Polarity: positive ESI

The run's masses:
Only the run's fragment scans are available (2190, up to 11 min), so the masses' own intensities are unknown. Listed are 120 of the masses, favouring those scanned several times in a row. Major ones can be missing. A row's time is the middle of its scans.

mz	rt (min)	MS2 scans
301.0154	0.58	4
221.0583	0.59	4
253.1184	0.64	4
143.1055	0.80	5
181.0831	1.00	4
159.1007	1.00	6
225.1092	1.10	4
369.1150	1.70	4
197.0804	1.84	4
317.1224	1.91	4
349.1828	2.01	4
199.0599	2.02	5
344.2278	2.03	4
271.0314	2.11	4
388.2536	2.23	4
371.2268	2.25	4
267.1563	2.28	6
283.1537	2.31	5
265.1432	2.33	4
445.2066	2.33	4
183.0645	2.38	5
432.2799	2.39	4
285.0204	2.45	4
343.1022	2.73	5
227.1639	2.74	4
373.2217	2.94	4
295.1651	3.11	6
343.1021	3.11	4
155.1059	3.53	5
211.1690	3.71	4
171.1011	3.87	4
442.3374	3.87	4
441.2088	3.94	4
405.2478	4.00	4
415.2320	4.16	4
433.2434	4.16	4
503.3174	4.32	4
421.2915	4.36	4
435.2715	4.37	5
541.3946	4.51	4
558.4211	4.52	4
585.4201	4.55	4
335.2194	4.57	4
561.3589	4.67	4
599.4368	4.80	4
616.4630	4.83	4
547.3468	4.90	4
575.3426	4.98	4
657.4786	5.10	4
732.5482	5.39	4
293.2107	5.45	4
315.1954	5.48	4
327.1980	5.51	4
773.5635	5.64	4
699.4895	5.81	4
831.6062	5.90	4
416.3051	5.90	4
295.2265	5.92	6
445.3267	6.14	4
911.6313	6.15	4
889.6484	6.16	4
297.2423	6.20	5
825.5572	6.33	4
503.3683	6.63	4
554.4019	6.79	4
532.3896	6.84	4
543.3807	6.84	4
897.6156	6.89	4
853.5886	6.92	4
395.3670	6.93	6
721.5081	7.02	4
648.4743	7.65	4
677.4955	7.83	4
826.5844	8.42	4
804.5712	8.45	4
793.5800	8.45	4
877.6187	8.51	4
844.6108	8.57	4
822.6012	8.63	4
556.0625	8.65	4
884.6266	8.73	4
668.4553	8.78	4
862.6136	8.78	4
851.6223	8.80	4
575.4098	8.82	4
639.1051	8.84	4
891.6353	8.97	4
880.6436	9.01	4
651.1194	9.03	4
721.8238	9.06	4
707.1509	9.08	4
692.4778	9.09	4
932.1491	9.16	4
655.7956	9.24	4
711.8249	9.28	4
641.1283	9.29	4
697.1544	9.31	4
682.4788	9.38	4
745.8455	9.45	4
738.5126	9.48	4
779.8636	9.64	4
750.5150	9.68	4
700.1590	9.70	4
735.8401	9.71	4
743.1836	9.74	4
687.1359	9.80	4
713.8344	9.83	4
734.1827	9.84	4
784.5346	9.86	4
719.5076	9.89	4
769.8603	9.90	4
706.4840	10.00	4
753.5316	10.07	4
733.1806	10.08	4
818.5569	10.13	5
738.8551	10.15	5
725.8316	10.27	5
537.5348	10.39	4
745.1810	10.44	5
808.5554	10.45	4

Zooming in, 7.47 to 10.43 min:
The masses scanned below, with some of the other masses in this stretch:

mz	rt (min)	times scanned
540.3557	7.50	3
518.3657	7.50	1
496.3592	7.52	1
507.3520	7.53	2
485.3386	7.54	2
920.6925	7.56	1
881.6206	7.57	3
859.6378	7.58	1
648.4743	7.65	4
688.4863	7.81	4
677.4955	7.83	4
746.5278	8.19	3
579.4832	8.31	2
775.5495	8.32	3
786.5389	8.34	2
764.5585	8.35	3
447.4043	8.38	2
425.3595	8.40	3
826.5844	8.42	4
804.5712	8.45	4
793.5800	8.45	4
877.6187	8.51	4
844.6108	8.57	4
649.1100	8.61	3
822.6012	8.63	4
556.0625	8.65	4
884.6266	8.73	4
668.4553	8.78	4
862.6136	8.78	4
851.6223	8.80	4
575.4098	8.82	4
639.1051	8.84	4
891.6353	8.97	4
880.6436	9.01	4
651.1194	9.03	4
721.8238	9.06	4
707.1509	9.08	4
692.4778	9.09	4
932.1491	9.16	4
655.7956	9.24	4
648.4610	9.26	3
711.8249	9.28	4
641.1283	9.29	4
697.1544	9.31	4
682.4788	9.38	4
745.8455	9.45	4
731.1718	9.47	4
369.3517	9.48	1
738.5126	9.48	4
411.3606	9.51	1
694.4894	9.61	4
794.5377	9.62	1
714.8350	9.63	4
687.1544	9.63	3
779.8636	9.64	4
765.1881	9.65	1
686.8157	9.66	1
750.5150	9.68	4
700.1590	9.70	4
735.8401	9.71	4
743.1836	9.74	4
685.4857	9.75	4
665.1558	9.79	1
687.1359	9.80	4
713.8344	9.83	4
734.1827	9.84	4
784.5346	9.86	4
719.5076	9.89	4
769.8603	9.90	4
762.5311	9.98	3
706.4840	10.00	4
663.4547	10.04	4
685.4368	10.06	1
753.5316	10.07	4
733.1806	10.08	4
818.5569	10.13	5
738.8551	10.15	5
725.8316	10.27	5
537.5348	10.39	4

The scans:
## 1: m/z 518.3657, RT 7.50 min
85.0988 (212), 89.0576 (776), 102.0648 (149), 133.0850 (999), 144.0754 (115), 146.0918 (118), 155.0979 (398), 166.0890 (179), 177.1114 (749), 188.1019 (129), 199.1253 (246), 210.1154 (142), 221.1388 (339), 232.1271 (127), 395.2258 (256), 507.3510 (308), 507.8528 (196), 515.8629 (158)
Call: Small ions: 146.0918 C5H12N3O2+. No formula scored well. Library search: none.

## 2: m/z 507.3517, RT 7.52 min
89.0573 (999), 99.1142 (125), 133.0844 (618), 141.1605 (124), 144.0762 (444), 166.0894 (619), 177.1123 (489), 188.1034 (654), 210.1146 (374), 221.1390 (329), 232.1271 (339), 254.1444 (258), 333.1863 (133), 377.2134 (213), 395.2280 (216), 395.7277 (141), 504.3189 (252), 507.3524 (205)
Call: Small ions: 144.0762 C5H10N3O2+. No formula scored well. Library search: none.

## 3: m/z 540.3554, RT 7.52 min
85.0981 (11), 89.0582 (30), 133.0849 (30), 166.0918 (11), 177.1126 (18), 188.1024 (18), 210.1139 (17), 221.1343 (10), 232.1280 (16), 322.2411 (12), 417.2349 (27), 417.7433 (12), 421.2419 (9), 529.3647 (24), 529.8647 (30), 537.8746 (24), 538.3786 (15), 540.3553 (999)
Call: No formula scored well. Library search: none.

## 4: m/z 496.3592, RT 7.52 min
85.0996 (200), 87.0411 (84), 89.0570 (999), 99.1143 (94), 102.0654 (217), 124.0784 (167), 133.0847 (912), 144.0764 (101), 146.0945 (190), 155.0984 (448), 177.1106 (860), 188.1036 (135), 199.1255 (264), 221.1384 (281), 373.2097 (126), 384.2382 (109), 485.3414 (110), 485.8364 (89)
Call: Small ions: 144.0764 C5H10N3O2+, 102.0654 C3H8N3O+. No formula scored well. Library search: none.

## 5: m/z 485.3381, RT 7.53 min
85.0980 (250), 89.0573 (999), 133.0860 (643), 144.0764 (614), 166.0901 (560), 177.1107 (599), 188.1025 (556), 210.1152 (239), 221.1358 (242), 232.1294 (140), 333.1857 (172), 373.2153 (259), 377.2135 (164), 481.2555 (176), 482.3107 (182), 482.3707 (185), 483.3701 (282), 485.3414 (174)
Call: Small ions: 144.0764 C5H10N3O2+, 133.0860 C6H13O3+. Often a marker: 133.0860 (polyethylene glycol unit); isomers are possible. No formula scored well. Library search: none.

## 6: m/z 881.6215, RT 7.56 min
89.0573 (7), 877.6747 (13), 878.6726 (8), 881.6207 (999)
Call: Tentative composition C44H90NaO15+. Another ion of the same compound would help confirm this.

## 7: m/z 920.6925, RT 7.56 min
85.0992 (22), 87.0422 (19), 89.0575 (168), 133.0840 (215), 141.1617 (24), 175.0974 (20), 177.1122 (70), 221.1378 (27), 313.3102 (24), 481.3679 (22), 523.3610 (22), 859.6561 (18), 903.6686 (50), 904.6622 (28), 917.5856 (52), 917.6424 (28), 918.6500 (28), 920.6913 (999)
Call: Tentative composition C46H98NO16+. This scan alone may not settle the call.

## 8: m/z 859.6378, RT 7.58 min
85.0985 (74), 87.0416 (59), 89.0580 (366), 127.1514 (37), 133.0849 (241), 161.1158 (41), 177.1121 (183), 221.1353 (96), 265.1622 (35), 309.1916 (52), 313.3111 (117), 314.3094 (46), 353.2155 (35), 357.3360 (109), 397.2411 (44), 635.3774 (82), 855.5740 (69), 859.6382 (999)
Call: Tentative composition C44H91O15+. Another ion of the same compound would help confirm this.

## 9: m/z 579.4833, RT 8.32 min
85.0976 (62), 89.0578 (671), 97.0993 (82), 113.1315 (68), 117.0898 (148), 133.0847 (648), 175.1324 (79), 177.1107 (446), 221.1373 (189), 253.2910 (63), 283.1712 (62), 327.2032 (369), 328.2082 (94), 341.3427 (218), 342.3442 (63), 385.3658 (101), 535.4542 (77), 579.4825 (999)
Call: The ion is C32H67O8+. This scan alone may not settle the call.

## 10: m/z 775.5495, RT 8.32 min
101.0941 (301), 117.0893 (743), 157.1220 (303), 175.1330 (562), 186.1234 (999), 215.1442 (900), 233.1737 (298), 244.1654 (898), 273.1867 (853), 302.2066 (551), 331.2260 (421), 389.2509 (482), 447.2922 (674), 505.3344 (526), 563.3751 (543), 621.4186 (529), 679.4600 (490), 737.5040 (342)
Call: Small ions: 157.1220 C9H17O2+. No formula scored well. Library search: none.

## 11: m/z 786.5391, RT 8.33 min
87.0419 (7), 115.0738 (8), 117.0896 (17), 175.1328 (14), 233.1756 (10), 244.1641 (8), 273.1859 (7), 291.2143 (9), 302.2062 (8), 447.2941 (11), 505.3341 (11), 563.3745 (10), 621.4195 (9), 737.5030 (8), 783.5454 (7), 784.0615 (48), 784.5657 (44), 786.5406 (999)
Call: Tentative composition C46H77NO7P+. This scan alone may not settle the call.

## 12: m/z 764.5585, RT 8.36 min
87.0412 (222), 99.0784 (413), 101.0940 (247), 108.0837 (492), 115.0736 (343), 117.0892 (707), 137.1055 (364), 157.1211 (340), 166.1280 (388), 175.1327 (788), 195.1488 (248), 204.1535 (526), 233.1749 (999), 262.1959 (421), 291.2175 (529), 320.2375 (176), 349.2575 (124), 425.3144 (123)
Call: Tentative composition C44H79NO7P+. This scan alone may not settle the call. Much of the strong signal is not assigned to this ion.

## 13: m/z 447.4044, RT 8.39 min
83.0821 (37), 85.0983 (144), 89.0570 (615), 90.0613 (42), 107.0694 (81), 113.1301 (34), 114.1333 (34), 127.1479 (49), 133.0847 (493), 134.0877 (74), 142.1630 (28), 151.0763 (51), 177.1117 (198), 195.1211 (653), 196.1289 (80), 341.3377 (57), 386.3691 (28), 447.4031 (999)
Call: Tentative composition C26H55O5+. This scan alone may not settle the call.

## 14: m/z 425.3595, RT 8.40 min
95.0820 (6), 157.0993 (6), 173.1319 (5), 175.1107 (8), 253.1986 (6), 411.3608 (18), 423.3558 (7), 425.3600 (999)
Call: The ion is C24H50NaO4+. Another ion of the same compound would help confirm this.

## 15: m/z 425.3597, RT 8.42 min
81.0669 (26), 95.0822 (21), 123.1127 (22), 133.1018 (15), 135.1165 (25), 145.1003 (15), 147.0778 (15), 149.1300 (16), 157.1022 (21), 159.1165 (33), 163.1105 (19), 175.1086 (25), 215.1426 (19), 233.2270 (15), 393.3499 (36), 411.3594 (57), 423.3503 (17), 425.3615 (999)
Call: The ion is C24H50NaO4+. Another ion of the same compound would help confirm this.

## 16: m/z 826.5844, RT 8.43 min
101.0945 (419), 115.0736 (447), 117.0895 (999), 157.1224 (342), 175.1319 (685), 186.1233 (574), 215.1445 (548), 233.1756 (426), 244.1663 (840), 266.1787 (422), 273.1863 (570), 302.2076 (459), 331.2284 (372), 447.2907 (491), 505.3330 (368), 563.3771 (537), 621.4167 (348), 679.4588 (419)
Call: Small ions: 157.1224 C9H17O2+. No formula scored well. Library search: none.

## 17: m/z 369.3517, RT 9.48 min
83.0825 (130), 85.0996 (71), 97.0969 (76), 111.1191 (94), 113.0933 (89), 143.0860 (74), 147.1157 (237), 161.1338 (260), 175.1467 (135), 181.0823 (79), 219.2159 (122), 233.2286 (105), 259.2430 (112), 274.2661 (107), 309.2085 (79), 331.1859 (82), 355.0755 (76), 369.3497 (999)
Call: The ion is C27H45+. This scan alone may not settle the call.

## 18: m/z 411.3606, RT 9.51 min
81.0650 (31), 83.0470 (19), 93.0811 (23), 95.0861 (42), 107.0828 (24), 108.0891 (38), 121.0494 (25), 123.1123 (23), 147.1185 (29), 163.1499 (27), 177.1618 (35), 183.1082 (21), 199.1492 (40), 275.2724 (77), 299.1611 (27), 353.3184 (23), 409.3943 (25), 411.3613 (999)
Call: Tentative composition C29H47O+. This scan alone may not settle the call.

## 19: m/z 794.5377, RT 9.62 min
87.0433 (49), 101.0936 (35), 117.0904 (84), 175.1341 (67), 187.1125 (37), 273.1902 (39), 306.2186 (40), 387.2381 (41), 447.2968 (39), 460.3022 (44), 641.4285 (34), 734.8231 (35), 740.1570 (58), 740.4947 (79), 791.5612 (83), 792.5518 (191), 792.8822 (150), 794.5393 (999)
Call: Small ions: 87.0433 C4H7O2+. No formula scored well. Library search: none.

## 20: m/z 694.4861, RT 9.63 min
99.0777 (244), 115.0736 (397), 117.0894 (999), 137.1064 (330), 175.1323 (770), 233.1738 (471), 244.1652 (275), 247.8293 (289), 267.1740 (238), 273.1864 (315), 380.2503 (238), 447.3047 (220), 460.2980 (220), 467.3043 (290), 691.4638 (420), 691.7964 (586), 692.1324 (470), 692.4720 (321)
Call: Small ions: 137.1064 C8H13N2+. No formula scored well. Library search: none.

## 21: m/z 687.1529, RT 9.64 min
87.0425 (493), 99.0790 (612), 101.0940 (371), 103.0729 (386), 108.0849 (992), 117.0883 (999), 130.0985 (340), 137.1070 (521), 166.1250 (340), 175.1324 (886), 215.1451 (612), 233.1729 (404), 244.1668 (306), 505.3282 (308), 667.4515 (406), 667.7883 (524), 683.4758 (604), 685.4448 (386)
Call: Small ions: 137.1070 C8H13N2+. No formula scored well. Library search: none.

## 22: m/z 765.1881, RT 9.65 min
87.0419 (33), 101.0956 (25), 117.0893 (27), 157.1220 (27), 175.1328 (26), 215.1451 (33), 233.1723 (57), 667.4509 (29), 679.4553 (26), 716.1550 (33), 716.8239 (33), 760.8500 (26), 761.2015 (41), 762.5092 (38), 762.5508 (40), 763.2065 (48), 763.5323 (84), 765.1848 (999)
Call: Tentative composition C32H38NaO20+. This scan alone may not settle the call.

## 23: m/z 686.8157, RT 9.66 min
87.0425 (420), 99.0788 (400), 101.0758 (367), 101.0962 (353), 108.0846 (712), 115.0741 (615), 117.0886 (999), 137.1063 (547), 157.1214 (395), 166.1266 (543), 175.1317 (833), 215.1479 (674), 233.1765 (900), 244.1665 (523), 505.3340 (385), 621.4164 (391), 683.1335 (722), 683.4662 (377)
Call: Small ions: 137.1063 C8H13N2+, 101.0962 C6H13O+. No formula scored well. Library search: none.

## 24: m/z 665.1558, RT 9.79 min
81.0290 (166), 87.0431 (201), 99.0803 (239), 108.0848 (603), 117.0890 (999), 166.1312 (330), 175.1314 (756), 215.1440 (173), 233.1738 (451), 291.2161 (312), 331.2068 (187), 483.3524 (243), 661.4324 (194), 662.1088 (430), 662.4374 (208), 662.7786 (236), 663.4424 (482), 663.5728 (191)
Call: Small ions: 99.0803 C6H11O+. No formula scored well. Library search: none.

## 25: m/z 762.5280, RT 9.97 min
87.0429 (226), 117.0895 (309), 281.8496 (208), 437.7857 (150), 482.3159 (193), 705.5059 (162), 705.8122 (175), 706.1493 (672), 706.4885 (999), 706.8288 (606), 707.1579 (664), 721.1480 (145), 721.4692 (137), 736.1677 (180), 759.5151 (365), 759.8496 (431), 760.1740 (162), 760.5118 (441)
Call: Tentative composition C40H77NO10P+. This scan alone may not settle the call. Much of the strong signal is not assigned to this ion.

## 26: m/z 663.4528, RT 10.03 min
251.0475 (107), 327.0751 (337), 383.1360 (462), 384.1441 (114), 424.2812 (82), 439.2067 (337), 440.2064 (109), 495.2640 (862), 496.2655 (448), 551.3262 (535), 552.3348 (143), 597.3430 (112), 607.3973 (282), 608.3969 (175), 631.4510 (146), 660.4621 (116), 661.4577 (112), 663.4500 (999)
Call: The ion is C42H64O4P+. This scan alone may not settle the call.

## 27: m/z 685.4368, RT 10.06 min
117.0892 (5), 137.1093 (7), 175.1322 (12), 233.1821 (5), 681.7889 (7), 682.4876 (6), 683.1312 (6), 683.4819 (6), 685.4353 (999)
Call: The ion is C42H63NaO4P+. Another ion of the same compound would help confirm this.

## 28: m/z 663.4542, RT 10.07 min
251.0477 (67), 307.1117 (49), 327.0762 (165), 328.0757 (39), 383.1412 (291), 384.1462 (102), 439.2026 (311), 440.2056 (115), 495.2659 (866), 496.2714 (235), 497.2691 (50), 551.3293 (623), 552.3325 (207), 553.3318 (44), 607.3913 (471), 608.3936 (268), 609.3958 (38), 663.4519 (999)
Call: Putatively Tris(2,4-di-tert-butylphenyl)phosphate (C42H63O4P, [M+H]+): CC(C)(C)c1ccc(OP(=O)(Oc2ccc(C(C)(C)C)cc2C(C)(C)C)Oc2ccc(C(C)(C)C)cc2C(C)(C)C)c(C(C)(C)C)c1. (Organic acids and derivatives / Organic phosphoric acids and derivatives).
Peak assignments: m/z 327.0762 C18H16O4P+; m/z 383.1412 C22H24O4P+; m/z 439.2026 C26H32O4P+; m/z 495.2659 C30H40O4P+; m/z 551.3293 C34H48O4P+; m/z 607.3913 C38H56O4P+ (C4H8 lost); m/z 663.4519 C42H64O4P+ (precursor)

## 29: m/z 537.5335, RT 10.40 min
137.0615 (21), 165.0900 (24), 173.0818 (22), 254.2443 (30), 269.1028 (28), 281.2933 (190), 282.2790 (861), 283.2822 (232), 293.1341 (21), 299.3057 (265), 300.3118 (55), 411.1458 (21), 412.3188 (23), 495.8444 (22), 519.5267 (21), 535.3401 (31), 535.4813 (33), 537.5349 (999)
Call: Tentatively N-[2-(hexadecanoylamino)ethyl]hexadecanamide, CCCCCCCCCCCCCCCC(=O)NCCNC(=O)CCCCCCCCCCCCCCC or a related isomer (C34H68N2O2, [M+H]+). This scan alone may not settle the call. Estimated probability 0.70.
Peak assignments: m/z 281.2933 C18H37N2+; m/z 282.2790 C18H36NO+; m/z 299.3057 C18H39N2O+; m/z 537.5349 C34H69N2O2+ (precursor)

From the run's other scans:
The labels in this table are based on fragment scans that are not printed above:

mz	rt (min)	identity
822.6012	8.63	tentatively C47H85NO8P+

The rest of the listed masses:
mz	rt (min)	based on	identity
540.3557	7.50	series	probably an ethoxylated polymer, in a series with steps of C2H4O
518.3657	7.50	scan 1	not assigned
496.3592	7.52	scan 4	not assigned
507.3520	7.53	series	probably an ethoxylated polymer, in a series with steps of C2H4O
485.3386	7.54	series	probably an ethoxylated polymer, in a series with steps of C2H4O
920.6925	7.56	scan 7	tentatively C46H98NO16+
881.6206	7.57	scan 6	tentatively C44H90NaO15+
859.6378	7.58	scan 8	tentatively C44H91O15+, in a PEG-type series, so probably a contaminant
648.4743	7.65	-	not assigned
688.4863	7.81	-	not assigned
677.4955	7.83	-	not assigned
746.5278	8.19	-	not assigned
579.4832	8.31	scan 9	probably C32H67O8+
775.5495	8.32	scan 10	not assigned
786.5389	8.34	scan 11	tentatively C46H77NO7P+
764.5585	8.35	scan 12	tentatively C44H79NO7P+ (the spectrum may be mixed)
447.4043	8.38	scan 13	tentatively C26H55O5+
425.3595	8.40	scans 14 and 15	probably C24H50NaO4+
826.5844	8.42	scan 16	not assigned
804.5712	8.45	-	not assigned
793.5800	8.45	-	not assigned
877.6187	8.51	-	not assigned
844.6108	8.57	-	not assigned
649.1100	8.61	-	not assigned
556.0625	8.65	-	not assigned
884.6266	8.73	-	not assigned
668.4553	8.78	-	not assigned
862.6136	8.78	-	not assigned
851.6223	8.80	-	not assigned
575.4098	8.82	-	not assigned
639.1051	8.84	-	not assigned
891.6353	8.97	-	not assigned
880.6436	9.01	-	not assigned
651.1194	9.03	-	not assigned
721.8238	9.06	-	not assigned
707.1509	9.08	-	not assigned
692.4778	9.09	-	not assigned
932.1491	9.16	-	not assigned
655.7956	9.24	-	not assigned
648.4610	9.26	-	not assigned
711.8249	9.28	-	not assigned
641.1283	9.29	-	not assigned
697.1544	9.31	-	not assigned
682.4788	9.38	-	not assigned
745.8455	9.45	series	probably an ethoxylated polymer, in a series with steps of C2H4O
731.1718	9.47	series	probably an ethoxylated polymer, in a series with steps of C2H4O
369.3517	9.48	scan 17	probably C27H45+
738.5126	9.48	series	probably an ethoxylated polymer, in a series with steps of C2H4O
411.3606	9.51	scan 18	tentatively C29H47O+
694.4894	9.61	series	probably an ethoxylated polymer, in a series with steps of C2H4O
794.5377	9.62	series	probably an ethoxylated polymer, in a series with steps of C2H4O
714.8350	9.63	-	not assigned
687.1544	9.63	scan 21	not assigned
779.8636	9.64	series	probably an ethoxylated polymer, in a series with steps of C2H4O
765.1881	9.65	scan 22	tentatively C32H38NaO20+, in a PEG-type series, so probably a contaminant
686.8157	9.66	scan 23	not assigned
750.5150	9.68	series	probably an ethoxylated polymer, in a series with steps of C2H4O
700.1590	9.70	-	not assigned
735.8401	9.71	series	probably an ethoxylated polymer, in a series with steps of C2H4O
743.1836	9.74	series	probably an ethoxylated polymer, in a series with steps of C2H4O
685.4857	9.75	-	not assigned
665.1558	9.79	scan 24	not assigned
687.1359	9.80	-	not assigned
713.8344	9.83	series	probably an ethoxylated polymer, in a series with steps of C2H4O
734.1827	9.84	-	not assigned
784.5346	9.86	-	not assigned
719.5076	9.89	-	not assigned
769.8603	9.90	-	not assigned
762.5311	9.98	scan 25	tentatively C40H77NO10P+ (the spectrum may be mixed), in a PEG-type series, so probably a contaminant
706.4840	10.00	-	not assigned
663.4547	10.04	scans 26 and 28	putatively Tris(2,4-di-tert-butylphenyl)phosphate, C42H63O4P [M+H]+, usually a lab contaminant
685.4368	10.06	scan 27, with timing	probably [M+Na]+ of the molecule that gives 663.4547 (putatively Tris(2,4-di-tert-butylphenyl)phosphate), usually a lab contaminant
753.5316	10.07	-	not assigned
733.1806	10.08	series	probably an ethoxylated polymer, in a series with steps of C2H4O
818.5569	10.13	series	probably an ethoxylated polymer, in a series with steps of C2H4O
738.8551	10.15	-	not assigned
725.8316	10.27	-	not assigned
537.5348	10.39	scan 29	tentatively N-[2-(hexadecanoylamino)ethyl]hexadecanamide or an isomer, C34H68N2O2 [M+H]+, usually a lab contaminant

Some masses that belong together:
- At 10.04 min, 2 masses probably come from one molecule, putatively Tris(2,4-di-tert-butylphenyl)phosphate (C42H63O4P), usually a lab contaminant: 663.4547 [M+H]+ and 685.4368 [M+Na]+.